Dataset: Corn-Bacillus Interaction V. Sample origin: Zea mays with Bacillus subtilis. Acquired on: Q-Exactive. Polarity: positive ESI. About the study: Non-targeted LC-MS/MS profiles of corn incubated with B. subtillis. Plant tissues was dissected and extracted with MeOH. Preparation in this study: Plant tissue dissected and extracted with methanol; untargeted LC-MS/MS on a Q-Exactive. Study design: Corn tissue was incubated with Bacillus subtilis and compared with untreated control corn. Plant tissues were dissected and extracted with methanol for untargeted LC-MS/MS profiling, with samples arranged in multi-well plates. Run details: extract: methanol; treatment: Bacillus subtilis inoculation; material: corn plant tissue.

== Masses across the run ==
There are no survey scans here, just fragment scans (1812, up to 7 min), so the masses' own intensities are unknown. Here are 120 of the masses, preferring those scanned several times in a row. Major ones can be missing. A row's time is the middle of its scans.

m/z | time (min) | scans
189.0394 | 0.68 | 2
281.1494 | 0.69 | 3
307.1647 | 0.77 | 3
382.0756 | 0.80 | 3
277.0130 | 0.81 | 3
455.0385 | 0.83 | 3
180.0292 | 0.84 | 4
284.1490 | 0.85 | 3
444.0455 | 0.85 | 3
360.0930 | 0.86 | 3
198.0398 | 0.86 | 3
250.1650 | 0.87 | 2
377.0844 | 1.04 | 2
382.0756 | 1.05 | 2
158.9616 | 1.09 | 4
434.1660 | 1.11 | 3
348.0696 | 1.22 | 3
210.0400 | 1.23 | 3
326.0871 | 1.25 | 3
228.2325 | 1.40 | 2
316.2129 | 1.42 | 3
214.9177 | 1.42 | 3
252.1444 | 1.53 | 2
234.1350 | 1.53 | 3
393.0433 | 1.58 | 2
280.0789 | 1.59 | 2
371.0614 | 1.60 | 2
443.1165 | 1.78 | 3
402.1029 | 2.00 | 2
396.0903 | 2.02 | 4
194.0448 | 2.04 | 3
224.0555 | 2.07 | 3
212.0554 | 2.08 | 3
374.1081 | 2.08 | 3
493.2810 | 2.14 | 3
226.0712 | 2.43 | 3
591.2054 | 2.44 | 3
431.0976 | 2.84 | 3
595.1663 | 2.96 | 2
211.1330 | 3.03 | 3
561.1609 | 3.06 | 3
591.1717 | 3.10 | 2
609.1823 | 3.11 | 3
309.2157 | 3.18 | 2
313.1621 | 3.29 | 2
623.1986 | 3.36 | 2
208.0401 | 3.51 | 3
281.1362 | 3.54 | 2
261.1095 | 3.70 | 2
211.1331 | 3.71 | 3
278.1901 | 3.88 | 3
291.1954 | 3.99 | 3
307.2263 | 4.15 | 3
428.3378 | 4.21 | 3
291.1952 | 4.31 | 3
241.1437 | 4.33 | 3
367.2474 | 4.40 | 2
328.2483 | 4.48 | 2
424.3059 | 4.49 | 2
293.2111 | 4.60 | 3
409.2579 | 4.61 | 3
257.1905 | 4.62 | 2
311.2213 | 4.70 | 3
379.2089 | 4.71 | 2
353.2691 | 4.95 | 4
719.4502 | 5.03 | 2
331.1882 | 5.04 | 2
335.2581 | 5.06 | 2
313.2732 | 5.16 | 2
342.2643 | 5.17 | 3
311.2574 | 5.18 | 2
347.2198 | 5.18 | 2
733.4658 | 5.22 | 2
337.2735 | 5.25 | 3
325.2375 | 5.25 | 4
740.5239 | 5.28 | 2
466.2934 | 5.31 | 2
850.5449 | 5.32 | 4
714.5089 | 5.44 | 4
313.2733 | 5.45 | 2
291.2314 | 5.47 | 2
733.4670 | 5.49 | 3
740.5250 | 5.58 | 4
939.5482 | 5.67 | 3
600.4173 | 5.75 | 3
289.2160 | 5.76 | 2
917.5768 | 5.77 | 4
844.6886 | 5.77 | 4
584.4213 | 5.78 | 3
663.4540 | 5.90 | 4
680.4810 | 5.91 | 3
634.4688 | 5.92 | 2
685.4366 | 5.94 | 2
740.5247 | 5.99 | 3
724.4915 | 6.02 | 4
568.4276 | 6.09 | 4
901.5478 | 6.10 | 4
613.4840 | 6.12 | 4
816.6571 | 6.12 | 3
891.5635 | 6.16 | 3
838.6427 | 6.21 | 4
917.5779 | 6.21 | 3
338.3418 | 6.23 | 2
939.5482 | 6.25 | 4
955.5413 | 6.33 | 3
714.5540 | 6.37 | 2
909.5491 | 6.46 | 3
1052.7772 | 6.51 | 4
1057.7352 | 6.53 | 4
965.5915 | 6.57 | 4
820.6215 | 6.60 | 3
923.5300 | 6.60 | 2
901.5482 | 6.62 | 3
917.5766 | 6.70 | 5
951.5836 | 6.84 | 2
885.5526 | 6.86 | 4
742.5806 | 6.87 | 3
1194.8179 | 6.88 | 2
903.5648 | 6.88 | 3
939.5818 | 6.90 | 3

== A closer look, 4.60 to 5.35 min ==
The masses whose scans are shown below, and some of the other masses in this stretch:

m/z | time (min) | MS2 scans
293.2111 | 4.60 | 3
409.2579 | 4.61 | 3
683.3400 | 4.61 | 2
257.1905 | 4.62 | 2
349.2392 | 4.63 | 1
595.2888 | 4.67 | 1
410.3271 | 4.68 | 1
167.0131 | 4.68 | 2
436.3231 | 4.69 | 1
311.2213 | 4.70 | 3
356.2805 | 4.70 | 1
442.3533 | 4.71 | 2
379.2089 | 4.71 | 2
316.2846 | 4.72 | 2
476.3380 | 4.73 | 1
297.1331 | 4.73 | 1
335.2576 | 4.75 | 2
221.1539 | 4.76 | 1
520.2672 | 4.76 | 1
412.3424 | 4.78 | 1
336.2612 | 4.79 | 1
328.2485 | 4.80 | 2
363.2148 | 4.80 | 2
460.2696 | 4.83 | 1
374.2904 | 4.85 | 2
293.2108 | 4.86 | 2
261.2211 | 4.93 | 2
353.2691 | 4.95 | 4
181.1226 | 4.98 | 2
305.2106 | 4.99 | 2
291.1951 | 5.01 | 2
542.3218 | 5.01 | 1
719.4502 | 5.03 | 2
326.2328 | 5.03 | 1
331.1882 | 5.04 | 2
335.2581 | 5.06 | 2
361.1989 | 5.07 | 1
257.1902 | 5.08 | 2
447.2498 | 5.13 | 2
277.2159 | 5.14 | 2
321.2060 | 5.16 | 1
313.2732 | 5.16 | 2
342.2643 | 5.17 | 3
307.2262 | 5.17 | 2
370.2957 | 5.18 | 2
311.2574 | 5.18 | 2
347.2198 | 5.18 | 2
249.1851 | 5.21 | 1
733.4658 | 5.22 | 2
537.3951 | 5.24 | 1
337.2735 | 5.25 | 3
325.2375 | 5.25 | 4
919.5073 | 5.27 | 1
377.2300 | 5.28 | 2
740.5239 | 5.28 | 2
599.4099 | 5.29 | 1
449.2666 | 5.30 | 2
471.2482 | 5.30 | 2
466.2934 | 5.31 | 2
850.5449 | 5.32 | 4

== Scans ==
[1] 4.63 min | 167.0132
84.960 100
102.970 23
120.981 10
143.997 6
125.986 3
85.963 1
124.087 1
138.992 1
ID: Reads as inorganic or metal-containing ion.

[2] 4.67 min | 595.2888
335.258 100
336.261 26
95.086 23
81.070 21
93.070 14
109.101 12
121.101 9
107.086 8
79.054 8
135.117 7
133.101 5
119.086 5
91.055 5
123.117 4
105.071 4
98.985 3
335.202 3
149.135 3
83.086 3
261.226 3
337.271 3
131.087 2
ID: Fragment formulas: 335.258 C21H35O3+, 121.101 C9H13+, 109.101 C8H13+, 95.086 C7H11+, 93.070 C7H9+, 81.070 C6H9+. Probably LPI 18:3, C27H47O12P, as [M+H]+.

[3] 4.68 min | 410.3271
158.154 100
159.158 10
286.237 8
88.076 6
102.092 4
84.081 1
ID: Best ion formula, uncertain: C24H44NO4+. This scan alone may not settle the call.

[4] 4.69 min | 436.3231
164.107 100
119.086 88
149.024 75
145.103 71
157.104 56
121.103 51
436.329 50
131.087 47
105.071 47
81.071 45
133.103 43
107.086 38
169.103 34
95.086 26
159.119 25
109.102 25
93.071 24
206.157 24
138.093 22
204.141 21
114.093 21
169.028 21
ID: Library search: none. Formula: undetermined. Low-mass fragments fit 164.107 C10H14NO+, 119.086 C9H11+, 107.086 C8H11+, 95.086 C7H11+, 93.071 C7H9+.

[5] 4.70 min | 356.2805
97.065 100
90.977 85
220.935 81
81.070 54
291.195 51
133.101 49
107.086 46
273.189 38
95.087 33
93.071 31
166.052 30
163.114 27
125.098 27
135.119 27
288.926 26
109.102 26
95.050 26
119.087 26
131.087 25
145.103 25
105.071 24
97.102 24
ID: Best ion formula, uncertain: C20H38NO4+. This scan alone may not settle the call.

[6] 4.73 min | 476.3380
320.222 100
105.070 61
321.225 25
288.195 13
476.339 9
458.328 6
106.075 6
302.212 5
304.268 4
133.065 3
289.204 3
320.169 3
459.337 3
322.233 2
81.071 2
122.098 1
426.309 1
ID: Best ion formula, uncertain: C28H46NO5+. This scan alone may not settle the call.

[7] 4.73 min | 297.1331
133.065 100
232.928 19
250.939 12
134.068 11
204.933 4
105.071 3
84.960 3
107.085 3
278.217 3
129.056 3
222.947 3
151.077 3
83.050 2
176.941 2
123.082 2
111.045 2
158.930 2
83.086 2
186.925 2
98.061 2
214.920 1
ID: C15H21O6+; most likely C15H20O6 as [M+H]+. No structure assigned.

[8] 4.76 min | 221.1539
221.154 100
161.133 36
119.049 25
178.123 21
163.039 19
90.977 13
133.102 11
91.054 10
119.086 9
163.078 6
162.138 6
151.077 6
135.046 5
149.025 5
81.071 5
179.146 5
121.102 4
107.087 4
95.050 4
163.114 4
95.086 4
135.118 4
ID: The ion is C14H21O2+. Possibly formed in the source.

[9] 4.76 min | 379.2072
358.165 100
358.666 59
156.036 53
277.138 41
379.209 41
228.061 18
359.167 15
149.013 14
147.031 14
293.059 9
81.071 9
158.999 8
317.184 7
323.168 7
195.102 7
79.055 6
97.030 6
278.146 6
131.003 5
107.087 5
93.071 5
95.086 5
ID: Best ion formula, uncertain: C16H31N2O8+. This spectrum alone may not be enough to confirm it.

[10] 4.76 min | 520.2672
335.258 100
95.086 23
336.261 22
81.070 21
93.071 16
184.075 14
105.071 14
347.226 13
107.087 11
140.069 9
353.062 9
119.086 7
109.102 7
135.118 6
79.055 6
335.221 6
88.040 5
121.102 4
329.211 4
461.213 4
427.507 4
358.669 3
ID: C24H43NO9P+; most likely C24H42NO9P as [M+H]+. No structure assigned. Likely class: Glycerophospholipids.

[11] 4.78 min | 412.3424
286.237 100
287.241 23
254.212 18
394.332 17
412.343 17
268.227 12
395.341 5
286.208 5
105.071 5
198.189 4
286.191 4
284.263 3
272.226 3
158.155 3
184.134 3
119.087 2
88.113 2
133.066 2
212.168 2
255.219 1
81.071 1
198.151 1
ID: Assigned ions: 394.332 C24H44NO3+, 286.237 C16H32NO3+, 254.212 C15H28NO2+. Best ion formula, uncertain: C24H46NO4+.

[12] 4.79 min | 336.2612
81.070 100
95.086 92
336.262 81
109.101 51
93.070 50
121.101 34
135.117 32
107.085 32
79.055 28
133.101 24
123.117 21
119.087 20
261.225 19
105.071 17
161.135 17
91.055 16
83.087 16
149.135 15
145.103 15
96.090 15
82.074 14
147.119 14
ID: C21H35O3+; most likely C21H34O3 as [M+H]+. No structure assigned. What was isolated is the M+1 isotope of that ion.

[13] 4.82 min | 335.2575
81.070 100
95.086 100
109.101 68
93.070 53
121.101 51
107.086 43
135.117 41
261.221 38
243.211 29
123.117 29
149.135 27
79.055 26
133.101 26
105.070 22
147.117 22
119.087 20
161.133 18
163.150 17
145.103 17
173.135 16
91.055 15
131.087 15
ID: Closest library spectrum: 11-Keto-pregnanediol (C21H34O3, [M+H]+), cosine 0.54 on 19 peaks; too weak to name it. Ranked ion formulas (unconfirmed): C21H35O3+ 0.59. Low-mass fragments fit 121.101 C9H13+, 109.101 C8H13+, 95.086 C7H11+, 93.070 C7H9+, 81.070 C6H9+.

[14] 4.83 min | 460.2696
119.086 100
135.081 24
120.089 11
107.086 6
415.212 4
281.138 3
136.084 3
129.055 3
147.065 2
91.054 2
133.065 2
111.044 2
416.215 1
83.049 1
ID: C26H38NO6+; most likely C26H34O6 as [M+NH4]+. No structure assigned. This scan alone may not settle the call.

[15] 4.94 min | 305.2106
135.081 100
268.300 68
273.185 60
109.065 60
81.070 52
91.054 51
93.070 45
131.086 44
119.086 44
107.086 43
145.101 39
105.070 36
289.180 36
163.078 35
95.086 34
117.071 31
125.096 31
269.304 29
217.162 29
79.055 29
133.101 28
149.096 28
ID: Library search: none. Formula: undetermined. Mass differences fit CH4O to 273.185. Low-mass fragments fit 135.081 C9H11O+, 109.065 C7H9O+, 93.070 C7H9+, 91.054 C7H7+, 81.070 C6H9+.

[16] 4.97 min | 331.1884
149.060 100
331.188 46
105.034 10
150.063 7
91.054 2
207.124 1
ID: [M+Na]+ of C18H28O4; best candidate, uncertain: 2-(2-heptoxyethoxy)ethyl benzoate, CCCCCCCOCCOCCOC(=O)c1ccccc1.
Chance of each structure for C18H28O4 [M+Na]+: 2-(2-heptoxyethoxy)ethyl benzoate, CCCCCCCOCCOCCOC(=O)c1ccccc1: 58%; other: 42%

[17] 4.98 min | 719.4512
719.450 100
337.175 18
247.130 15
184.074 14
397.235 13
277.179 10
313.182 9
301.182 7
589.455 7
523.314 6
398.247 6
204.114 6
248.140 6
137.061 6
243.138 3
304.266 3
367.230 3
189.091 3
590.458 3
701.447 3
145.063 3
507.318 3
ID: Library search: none. Formula: undetermined.

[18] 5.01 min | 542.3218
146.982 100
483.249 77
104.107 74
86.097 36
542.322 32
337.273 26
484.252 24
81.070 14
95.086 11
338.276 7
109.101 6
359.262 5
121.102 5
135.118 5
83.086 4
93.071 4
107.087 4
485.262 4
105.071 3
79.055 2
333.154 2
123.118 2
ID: The ion is C26H50NNaO7P+. Likely class: Glycerophospholipids.

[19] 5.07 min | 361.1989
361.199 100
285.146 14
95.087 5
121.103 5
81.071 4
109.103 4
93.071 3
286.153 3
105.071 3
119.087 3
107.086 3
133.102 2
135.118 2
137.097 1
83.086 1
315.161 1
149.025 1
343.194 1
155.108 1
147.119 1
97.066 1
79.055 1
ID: The ion is C19H30NaO5+. Another ion of the same compound would help confirm this.

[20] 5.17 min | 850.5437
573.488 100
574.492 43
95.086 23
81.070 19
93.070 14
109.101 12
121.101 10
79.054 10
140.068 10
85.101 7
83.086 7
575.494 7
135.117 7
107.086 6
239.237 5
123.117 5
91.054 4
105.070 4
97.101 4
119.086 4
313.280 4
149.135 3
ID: PI 34:3, C43H77O13P, [M+NH4]+; phosphatidylinositol by its class-specific fragments. Sum composition; the individual chains are not resolved.

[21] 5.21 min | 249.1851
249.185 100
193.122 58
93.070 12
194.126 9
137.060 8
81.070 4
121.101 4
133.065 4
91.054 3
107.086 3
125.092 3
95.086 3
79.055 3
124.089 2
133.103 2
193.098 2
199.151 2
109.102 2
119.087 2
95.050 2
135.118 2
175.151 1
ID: Assigned ions: 193.122 C12H17O2+, 137.060 C8H9O2+, 93.070 C7H9+. C16H25O2+; most likely C16H24O2 as [M+H]+. No structure assigned.

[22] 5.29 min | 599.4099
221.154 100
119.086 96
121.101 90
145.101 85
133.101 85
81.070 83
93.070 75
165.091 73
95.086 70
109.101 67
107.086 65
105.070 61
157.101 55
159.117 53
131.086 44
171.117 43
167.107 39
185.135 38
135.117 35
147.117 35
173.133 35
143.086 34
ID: Fragments: 221.154 C14H21O2+, 145.101 C11H13+, 121.101 C9H13+, 119.086 C9H11+. The ion is C40H55O4+. Likely class: Prenol lipids.

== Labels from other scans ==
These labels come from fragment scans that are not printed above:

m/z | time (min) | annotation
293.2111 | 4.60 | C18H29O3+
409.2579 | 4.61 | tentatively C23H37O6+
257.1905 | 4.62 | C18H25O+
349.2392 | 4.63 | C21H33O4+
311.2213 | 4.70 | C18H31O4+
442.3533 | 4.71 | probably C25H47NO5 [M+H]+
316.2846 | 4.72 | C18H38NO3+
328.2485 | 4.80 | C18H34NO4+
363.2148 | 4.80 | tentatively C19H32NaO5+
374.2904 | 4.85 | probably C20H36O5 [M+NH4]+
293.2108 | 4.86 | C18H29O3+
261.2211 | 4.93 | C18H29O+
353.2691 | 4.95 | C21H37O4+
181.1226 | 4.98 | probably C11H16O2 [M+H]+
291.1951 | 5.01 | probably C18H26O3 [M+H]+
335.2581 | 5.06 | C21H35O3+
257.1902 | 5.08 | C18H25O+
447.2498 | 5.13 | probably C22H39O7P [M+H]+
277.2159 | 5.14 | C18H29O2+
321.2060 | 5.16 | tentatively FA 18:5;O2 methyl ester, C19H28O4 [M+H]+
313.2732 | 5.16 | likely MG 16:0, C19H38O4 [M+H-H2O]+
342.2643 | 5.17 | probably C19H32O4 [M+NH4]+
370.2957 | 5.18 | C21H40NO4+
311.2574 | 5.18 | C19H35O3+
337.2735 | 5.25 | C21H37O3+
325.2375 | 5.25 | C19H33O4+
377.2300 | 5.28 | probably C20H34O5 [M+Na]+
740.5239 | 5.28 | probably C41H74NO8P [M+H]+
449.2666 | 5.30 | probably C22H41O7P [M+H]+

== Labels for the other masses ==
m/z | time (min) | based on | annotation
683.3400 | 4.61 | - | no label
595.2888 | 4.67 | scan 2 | likely LPI 18:3, C27H47O12P [M+H]+
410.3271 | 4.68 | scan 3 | tentatively C24H44NO4+
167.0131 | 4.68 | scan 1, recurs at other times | probably an inorganic or metal-containing ion (perhaps background, or a peak's tail)
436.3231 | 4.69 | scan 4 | no label
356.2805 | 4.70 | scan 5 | tentatively C20H38NO4+
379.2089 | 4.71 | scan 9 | tentatively C16H31N2O8+
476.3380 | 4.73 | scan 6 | tentatively C28H46NO5+
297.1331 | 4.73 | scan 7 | probably C15H20O6 [M+H]+
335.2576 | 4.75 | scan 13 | no label
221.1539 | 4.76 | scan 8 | probably C14H21O2+
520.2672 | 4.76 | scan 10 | probably C24H42NO9P [M+H]+
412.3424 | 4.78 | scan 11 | tentatively C24H46NO4+
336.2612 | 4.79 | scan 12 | perhaps an isotope peak of C21H35O3+
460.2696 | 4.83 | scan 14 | probably C26H34O6 [M+NH4]+
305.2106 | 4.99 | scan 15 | no label
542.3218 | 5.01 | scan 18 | C26H50NNaO7P+
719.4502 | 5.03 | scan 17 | no label
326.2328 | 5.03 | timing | probably [M+NH4]+ of the molecule that gives 331.1882 (tentatively 2-(2-heptoxyethoxy)ethyl benzoate), usually a lab contaminant
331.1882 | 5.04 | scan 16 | tentatively 2-(2-heptoxyethoxy)ethyl benzoate, C18H28O4 [M+Na]+, usually a lab contaminant
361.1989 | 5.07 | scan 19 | probably C19H30NaO5+
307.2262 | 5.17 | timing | probably [M+H-H2O]+ of the molecule that gives 342.2643 (C19H32O4)
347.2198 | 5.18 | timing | probably [M+Na]+ of the molecule that gives 342.2643 (C19H32O4)
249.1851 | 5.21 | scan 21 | probably C16H24O2 [M+H]+
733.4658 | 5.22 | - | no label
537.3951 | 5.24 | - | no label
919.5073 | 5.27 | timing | probably [2M+Na]+ of the molecule that gives 449.2666 (C22H41O7P)
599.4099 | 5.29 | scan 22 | C40H55O4+
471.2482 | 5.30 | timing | probably [M+Na]+ of the molecule that gives 449.2666 (C22H41O7P)
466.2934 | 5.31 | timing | probably [M+NH4]+ of the molecule that gives 449.2666 (C22H41O7P)
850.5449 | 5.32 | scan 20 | PI 34:3, C43H77O13P [M+NH4]+

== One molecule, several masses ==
- At 5.04 min, 2 masses probably come from one molecule, tentatively 2-(2-heptoxyethoxy)ethyl benzoate (C18H28O4), usually a lab contaminant: 331.1882 [M+Na]+ and 326.2328 [M+NH4]+.
- At 5.17 min, 3 masses probably come from one molecule, C19H32O4: 342.2643 [M+NH4]+, 347.2198 [M+Na]+ and 307.2262 [M+H-H2O]+.
- At 5.30 min, 4 masses probably come from one molecule, C22H41O7P: 449.2666 [M+H]+, 471.2482 [M+Na]+, 466.2934 [M+NH4]+ and 919.5073 [2M+Na]+.